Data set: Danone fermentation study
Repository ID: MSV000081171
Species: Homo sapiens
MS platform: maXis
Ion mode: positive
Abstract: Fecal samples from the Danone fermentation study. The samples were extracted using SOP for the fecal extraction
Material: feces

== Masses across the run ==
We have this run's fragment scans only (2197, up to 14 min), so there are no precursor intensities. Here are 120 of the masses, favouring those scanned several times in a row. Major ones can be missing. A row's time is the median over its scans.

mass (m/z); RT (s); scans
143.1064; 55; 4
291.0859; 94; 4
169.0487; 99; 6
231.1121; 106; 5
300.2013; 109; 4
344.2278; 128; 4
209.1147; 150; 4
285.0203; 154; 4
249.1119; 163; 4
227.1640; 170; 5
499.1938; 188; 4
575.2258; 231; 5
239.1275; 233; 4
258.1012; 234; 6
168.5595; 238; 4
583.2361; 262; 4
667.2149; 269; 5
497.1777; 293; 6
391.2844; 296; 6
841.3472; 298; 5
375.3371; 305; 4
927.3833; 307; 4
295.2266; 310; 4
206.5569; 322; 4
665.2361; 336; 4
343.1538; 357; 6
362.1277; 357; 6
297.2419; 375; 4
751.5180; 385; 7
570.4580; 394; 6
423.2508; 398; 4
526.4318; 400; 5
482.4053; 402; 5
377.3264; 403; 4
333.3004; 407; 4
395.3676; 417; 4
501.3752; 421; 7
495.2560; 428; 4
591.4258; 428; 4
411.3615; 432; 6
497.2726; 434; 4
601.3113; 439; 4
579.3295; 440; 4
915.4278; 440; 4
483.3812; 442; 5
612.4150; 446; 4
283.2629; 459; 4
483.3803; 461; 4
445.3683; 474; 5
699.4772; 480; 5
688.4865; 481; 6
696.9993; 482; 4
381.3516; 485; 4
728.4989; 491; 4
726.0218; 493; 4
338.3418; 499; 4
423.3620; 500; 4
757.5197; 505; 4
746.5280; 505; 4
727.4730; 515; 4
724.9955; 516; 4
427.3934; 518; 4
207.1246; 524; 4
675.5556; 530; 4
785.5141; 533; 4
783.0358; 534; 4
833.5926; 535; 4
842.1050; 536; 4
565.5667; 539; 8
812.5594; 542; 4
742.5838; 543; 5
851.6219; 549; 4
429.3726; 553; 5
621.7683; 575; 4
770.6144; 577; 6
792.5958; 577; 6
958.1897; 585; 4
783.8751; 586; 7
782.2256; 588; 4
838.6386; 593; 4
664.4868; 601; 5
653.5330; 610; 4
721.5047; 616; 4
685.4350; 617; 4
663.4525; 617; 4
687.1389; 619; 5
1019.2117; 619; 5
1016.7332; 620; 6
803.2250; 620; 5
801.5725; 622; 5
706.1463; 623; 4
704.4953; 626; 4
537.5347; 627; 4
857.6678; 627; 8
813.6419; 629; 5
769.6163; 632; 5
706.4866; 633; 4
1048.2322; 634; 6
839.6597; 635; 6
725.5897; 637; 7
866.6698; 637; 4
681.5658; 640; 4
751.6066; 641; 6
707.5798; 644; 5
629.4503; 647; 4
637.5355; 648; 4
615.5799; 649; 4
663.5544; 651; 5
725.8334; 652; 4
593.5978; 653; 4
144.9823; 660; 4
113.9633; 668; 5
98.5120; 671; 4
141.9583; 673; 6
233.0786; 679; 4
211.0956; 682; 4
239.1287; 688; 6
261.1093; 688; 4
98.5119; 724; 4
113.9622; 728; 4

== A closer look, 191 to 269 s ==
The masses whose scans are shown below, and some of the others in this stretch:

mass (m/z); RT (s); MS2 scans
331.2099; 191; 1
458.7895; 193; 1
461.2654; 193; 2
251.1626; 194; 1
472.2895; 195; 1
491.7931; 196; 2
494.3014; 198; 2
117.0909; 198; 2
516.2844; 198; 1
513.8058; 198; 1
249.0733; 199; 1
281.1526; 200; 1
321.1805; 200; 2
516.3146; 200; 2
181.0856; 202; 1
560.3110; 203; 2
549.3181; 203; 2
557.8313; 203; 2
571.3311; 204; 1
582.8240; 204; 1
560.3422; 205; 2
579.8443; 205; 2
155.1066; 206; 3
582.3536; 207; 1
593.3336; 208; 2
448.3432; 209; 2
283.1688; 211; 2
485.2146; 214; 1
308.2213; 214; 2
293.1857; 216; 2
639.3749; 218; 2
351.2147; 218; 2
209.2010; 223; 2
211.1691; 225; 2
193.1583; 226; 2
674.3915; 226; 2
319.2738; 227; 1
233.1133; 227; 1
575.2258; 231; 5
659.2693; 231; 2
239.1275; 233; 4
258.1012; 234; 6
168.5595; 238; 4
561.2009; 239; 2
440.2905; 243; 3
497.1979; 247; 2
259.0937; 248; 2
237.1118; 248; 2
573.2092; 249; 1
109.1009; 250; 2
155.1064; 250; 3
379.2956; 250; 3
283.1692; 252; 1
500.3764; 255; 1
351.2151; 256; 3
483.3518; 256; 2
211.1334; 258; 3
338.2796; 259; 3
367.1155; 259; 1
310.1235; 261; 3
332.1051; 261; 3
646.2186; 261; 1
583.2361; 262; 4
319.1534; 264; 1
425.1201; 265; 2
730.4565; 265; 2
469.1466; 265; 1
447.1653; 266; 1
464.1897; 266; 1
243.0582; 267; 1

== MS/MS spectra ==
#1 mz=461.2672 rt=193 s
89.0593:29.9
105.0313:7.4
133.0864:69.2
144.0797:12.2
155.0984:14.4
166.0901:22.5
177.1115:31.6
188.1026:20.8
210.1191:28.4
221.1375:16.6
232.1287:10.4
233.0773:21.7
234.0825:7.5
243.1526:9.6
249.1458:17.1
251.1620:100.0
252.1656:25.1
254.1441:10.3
Tentative composition C25H37N2O6+. A better scan would help confirm this. Confidence 0.69.
Peak assignments:
144.0797 = C10H10N+
233.0773 = C8H13N2O6+
251.1620 = C15H23O3+

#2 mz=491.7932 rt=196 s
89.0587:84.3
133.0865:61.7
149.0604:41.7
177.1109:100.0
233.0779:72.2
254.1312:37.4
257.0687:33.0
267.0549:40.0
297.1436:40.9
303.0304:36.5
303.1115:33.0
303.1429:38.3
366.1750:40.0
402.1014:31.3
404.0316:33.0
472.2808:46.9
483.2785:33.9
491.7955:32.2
By mass alone: 133.0865 C6H13O3+, 89.0587 C4H9O2+.

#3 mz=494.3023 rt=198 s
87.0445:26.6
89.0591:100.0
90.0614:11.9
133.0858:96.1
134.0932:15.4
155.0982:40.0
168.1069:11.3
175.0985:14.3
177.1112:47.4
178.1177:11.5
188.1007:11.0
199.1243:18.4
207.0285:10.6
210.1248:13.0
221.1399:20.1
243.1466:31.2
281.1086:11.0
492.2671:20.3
By mass alone: 89.0591 C4H9O2+, 87.0445 C4H7O2+.

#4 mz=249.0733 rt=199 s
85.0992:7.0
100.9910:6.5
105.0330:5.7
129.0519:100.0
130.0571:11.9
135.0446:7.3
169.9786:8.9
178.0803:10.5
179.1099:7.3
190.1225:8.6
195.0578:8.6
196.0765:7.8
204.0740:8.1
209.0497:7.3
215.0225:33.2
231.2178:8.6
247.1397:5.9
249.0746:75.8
The ion is C11H14NaO5+. This ion alone may not settle the call. Confidence 0.94.
Peak assignments:
105.0330 = C7H5O+
129.0519 = C4H10NaO3+
135.0446 = C8H7O2+
249.0746 = C11H14NaO5+ precursor

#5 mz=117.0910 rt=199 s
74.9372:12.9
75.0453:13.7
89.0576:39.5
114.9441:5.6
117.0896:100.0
Likely formula C6H12O2 ([M+H]+, ion C6H13O2+).

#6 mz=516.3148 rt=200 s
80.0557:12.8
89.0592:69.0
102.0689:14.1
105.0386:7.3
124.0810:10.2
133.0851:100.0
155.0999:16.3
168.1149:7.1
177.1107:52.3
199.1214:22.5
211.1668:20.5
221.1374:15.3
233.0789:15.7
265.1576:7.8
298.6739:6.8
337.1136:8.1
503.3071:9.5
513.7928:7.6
Tentative composition C26H46NO9+. Confidence 0.58.
Peak assignments:
89.0592 = C4H9O2+
133.0851 = C6H13O3+
177.1107 = C8H17O4+
221.1374 = C10H21O5+
233.0789 = C13H13O4+
265.1576 = C19H21O+

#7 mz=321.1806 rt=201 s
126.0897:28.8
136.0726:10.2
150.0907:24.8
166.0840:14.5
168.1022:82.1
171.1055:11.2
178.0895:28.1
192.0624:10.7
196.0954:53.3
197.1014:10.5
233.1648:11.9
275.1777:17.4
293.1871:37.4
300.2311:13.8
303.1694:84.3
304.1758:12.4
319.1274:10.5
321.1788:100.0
Likely formula C17H24N2O4 ([M+H]+, ion C17H25N2O4+). Confidence 0.84.
Peak assignments:
150.0907 = C9H12NO+
168.1022 = C9H14NO2+
196.0954 = C10H14NO3+
233.1648 = C14H21N2O+ (loss of C3H4O3)
293.1871 = C16H25N2O3+ (loss of CO)
303.1694 = C17H23N2O3+ (loss of H2O)
304.1758 = C17H24N2O3+•
321.1788 = C17H25N2O4+ precursor

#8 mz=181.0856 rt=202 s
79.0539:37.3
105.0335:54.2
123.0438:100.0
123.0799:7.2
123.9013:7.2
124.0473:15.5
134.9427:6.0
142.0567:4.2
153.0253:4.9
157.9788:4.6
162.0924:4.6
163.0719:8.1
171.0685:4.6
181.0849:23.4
Likely formula C10H12O3 ([M+H]+, ion C10H13O3+). Confidence 0.95. Class: Benzene and substituted derivatives.
Peak assignments:
79.0539 = C6H7+
105.0335 = C7H5O+ (loss of C3H8O2)
123.0438 = C7H7O2+ (loss of C3H6O)
123.0799 = C8H11O+ (loss of C2H2O2)
181.0849 = C10H13O3+ precursor
Possible structures for C10H12O3 [M+H]+ (probability):
2-hydroxypropyl benzoate, CC(O)COC(=O)c1ccccc1, p=0.28
1-hydroxypropan-2-yl benzoate, CC(CO)OC(=O)c1ccccc1, p=0.16
3-hydroxypropyl benzoate, O=C(OCCCO)c1ccccc1, p=0.05
something else, p=0.51

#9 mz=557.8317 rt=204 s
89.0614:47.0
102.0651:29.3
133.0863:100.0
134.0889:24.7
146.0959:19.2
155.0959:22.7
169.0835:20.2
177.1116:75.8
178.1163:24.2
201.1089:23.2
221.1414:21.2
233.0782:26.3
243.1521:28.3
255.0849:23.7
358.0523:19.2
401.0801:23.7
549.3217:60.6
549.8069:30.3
By mass alone: 146.0959 C10H12N+, 133.0863 C6H13O3+, 102.0651 C3H8N3O+.

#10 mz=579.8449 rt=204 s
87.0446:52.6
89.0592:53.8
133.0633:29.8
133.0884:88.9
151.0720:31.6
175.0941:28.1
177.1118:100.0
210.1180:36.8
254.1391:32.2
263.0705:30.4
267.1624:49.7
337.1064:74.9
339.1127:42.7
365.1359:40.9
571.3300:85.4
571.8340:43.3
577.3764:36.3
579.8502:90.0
By mass alone: 89.0592 C4H9O2+, 87.0446 C4H7O2+.

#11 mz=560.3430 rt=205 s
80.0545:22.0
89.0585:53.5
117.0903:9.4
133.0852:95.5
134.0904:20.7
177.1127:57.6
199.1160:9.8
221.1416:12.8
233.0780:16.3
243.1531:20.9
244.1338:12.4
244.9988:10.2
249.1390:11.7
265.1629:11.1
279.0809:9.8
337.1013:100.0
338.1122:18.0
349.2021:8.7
Tentative composition C28H50NO10+. Confidence 0.58.
Peak assignments:
117.0903 = C6H13O2+
133.0852 = C6H13O3+
177.1127 = C8H17O4+
221.1416 = C13H19NO2+•
244.1338 = C15H18NO2+
265.1629 = C12H25O6+
337.1013 = C12H19NO10+•

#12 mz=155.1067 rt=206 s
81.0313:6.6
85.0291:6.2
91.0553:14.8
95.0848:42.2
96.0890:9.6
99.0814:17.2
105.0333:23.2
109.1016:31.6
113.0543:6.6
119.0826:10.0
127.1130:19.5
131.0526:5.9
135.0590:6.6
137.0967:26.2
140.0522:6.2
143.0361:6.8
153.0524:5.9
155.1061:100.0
The ion is C9H15O2+.

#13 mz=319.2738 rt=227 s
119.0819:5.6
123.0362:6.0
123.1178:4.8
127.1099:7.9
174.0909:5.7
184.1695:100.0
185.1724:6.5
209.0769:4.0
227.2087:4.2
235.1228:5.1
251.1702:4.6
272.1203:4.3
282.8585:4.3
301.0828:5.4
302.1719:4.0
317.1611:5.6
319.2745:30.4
Likely formula C20H34N2O ([M+H]+, ion C20H35N2O+). Confidence 0.82.
Peak assignments:
174.0909 = C11H12NO+
184.1695 = C11H22NO+
319.2745 = C20H35N2O+ precursor

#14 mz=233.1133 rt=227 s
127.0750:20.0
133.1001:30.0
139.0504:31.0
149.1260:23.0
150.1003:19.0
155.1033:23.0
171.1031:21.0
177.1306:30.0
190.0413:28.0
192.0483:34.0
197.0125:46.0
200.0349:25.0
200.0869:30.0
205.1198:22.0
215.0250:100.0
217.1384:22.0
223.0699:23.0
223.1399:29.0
Tentative composition C12H18NaO3+. This ion alone may not settle the call.

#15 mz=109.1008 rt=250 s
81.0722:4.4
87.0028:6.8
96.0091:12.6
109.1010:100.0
Tentative composition C8H13+. A better scan would help confirm this.

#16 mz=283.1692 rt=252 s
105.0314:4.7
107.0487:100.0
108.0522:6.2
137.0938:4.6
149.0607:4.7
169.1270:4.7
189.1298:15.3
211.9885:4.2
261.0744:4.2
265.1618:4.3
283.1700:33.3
Likely formula C19H22O2 ([M+H]+, ion C19H23O2+). Confidence 0.82.
Peak assignments:
107.0487 = C7H7O+
283.1700 = C19H23O2+ precursor

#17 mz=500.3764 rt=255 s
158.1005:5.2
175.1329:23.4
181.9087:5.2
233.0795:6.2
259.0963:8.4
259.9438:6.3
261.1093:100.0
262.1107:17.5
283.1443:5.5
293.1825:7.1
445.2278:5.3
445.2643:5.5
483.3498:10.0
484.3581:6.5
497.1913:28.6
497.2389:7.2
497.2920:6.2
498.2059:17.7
Tentative composition C24H54NO9+. A better scan would help confirm this. Much of the strong signal is not assigned to this ion.

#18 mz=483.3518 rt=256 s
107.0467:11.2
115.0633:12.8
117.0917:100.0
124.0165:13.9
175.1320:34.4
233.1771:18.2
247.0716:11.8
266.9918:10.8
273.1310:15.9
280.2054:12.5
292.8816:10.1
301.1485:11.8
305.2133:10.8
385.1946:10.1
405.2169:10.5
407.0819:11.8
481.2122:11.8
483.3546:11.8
Likely PPG (8), CC(O)COC(C)COC(C)COC(C)COC(C)COC(C)COC(C)COC(C)CO (C24H50O9, [M+H]+).

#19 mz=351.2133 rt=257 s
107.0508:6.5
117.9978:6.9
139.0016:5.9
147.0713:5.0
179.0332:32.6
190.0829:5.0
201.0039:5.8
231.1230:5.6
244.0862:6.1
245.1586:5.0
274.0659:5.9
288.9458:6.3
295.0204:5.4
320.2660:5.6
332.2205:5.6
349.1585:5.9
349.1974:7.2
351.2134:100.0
No confident match or formula.

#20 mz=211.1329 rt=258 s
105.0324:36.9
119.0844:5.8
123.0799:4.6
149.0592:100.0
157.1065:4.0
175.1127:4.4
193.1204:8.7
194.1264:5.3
The ion is C12H19O3+. A better scan would help confirm this. Confidence 0.97.
Peak assignments:
105.0324 = C7H5O+
119.0844 = C9H11+ (loss of C3H8O3)
123.0799 = C8H11O+ (loss of C4H8O2)
149.0592 = C9H9O2+

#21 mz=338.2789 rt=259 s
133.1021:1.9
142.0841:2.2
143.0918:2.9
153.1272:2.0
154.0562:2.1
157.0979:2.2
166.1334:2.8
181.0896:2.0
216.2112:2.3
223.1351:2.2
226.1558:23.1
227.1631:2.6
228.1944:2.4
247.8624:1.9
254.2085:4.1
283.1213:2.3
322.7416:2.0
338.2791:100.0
Tentative composition C19H36N3O2+. A better scan would help confirm this. Confidence 0.73.
Peak assignments:
153.1272 = C10H17O+
166.1334 = C9H16N3+
226.1558 = C11H20N3O2+
228.1944 = C13H26NO2+
338.2791 = C19H36N3O2+ precursor

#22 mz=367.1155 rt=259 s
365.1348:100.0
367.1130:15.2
Tentative composition C19H20NaO6+. A better scan would help confirm this. Much of the strong signal is not assigned to this ion.

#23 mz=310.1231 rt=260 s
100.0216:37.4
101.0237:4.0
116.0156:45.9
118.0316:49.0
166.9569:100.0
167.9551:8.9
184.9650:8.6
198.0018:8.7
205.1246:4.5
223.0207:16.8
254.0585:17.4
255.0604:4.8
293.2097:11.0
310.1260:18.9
Likely formula C12H24NO4PS ([M+H]+, ion C12H25NO4PS+). Confidence 0.81.
Peak assignments:
100.0216 = C4H6NS+
116.0156 = C4H6NOS+
118.0316 = C4H8NOS+
166.9569 = C3H4O4PS+
310.1260 = C12H25NO4PS+ precursor

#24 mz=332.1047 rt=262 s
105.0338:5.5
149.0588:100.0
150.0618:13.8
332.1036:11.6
Appears at about the same time as scan 23, and the two masses fit one molecule, C12H24NO4PS, as [M+H]+ there and [M+Na]+ here. Without that clue: Tentative composition C18H19ClNO3+. A better scan would help confirm this. Confidence 0.77.
Peak assignments:
105.0338 = C7H5O+
149.0588 = C9H9O2+
332.1036 = C18H19ClNO3+ precursor

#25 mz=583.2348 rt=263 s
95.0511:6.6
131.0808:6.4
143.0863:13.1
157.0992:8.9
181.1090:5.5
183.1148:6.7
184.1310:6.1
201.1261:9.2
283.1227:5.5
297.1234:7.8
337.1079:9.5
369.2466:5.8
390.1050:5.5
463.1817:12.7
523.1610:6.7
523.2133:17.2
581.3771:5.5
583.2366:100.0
Tentative composition C26H40NaO13+. A better scan would help confirm this.

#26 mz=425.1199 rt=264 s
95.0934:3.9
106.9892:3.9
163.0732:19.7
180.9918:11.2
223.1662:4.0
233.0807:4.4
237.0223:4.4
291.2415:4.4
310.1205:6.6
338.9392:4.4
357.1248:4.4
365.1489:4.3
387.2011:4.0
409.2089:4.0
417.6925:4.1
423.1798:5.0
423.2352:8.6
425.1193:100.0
Tentative composition C21H22NaO8+. A better scan would help confirm this.

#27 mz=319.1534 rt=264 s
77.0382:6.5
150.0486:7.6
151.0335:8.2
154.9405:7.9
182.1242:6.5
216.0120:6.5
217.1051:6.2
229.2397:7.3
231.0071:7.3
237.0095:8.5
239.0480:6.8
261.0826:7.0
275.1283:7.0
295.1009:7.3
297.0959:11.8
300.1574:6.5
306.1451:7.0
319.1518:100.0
Tentative composition C16H24NaO5+. A better scan would help confirm this.

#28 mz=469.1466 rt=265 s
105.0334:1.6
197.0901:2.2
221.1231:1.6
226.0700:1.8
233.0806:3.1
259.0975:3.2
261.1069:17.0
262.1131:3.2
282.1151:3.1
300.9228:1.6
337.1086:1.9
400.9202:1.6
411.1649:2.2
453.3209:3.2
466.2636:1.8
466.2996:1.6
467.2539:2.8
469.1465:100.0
The ion is C23H26NaO9+. A better scan would help confirm this.

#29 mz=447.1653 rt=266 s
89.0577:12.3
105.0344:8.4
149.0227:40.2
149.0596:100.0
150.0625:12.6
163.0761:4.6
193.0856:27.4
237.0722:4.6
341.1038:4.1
Likely formula C23H26O9 ([M+H]+, ion C23H27O9+). Confidence 0.86. Class: Benzene and substituted derivatives. A better scan would help confirm this.
Peak assignments:
149.0227 = C8H5O3+
149.0596 = C9H9O2+
193.0856 = C11H13O3+
Possible structures for C23H26O9 [M+H]+ (probability):
O=C(OCCOCCOC(=O)c1ccccc1C(=O)OCCOCCO)c1ccccc1 (in silico), p=0.18
something else, p=0.82

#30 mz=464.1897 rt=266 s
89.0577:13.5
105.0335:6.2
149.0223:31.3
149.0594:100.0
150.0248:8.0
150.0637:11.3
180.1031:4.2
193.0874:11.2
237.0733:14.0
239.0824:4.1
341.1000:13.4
Comes out with scan 29, and the two masses fit one molecule, C23H26O9, as [M+H]+ there and [M+NH4]+ here. The ion is then C23H30NO9+.
Peak assignments:
105.0335 = C7H5O+
149.0223 = C8H5O3+
149.0594 = C9H9O2+
193.0874 = C14H11N+•

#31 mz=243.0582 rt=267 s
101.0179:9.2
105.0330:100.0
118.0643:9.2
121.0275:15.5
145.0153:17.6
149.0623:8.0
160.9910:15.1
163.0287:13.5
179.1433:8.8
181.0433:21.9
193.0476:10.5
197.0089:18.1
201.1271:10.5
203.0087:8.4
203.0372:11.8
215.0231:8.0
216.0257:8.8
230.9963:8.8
By mass alone: 118.0643 C8H8N+. Ranked ion formulas (unconfirmed): C13H11N2OS+ 0.10.

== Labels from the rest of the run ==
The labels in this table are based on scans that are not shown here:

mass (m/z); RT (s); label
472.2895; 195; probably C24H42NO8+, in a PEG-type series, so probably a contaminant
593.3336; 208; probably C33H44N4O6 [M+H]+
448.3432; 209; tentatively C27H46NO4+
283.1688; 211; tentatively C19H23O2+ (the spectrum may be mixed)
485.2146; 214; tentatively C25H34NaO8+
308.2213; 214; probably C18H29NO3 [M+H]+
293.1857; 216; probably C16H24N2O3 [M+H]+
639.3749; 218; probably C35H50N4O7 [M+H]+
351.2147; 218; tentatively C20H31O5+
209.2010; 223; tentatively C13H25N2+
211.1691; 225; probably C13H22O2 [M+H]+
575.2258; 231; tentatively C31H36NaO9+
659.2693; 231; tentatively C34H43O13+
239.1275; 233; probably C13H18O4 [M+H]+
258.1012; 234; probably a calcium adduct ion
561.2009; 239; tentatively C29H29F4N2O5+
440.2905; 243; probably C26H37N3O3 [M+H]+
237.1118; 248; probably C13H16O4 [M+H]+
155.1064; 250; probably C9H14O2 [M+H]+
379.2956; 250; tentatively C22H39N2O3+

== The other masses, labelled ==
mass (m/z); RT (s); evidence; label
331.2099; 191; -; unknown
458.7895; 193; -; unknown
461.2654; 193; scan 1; tentatively C25H37N2O6+
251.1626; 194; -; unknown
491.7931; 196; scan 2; unknown
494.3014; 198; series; likely an ethoxylated polymer, in a series with steps of C2H4O
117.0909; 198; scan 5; probably C6H12O2 [M+H]+
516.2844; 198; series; likely an ethoxylated polymer, in a series with steps of C2H4O
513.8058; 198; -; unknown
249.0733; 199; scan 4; probably C11H14NaO5+
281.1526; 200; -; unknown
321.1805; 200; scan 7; probably C17H24N2O4 [M+H]+
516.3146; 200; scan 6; tentatively C26H46NO9+, in a PEG-type series, so probably a contaminant
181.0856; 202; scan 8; probably C10H12O3 [M+H]+
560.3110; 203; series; likely an ethoxylated polymer, in a series with steps of C2H4O
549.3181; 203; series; likely an ethoxylated polymer, in a series with steps of C2H4O
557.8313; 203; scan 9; unknown
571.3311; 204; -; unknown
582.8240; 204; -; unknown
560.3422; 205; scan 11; tentatively C28H50NO10+, in a PEG-type series, so probably a contaminant
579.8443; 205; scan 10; unknown
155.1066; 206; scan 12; probably C9H15O2+
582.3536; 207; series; likely an ethoxylated polymer, in a series with steps of C2H4O
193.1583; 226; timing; probably [M+H-H2O]+ of the molecule that gives 211.1691 (C13H22O2)
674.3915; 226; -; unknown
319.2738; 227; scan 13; probably C20H34N2O [M+H]+
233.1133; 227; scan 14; tentatively C12H18NaO3+
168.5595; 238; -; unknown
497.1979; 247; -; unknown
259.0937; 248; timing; probably [M+Na]+ of the molecule that gives 237.1118 (C13H16O4)
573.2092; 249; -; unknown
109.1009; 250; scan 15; tentatively C8H13+
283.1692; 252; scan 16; probably C19H22O2 [M+H]+
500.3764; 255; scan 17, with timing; probably [M+NH4]+ of the molecule that gives 483.3518 (likely PPG (8)), usually a lab contaminant
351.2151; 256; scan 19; unknown
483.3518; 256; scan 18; likely PPG (8), C24H50O9 [M+H]+, usually a lab contaminant
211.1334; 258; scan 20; probably C12H19O3+
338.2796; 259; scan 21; tentatively C19H36N3O2+
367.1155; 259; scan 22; tentatively C19H20NaO6+ (the spectrum may be mixed)
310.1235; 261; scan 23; probably C12H24NO4PS [M+H]+
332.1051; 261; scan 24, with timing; tentatively C18H19ClNO3+, though it may just be [M+Na]+ of the molecule that gives 310.1235 (C12H24NO4PS)
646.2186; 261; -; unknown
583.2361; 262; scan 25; tentatively C26H40NaO13+
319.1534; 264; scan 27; tentatively C16H24NaO5+
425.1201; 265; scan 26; tentatively C21H22NaO8+
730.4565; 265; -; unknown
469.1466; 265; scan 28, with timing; probably [M+Na]+ of the molecule that gives 447.1653 (C23H26O9)
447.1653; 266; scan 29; probably C23H26O9 [M+H]+
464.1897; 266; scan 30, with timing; probably [M+NH4]+ of the molecule that gives 447.1653 (C23H26O9)
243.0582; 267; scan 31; unknown

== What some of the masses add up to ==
- At 225 s, 2 masses probably come from one molecule, C13H22O2: 211.1691 [M+H]+ and 193.1583 [M+H-H2O]+.
- At 248 s, 2 masses probably come from one molecule, C13H16O4: 237.1118 [M+H]+ and 259.0937 [M+Na]+.
- At 256 s, 2 masses probably come from one molecule, likely PPG (8) (C24H50O9), usually a lab contaminant: 483.3518 [M+H]+ and 500.3764 [M+NH4]+.
- At 266 s, 3 masses probably come from one molecule, C23H26O9: 447.1653 [M+H]+, 469.1466 [M+Na]+ and 464.1897 [M+NH4]+.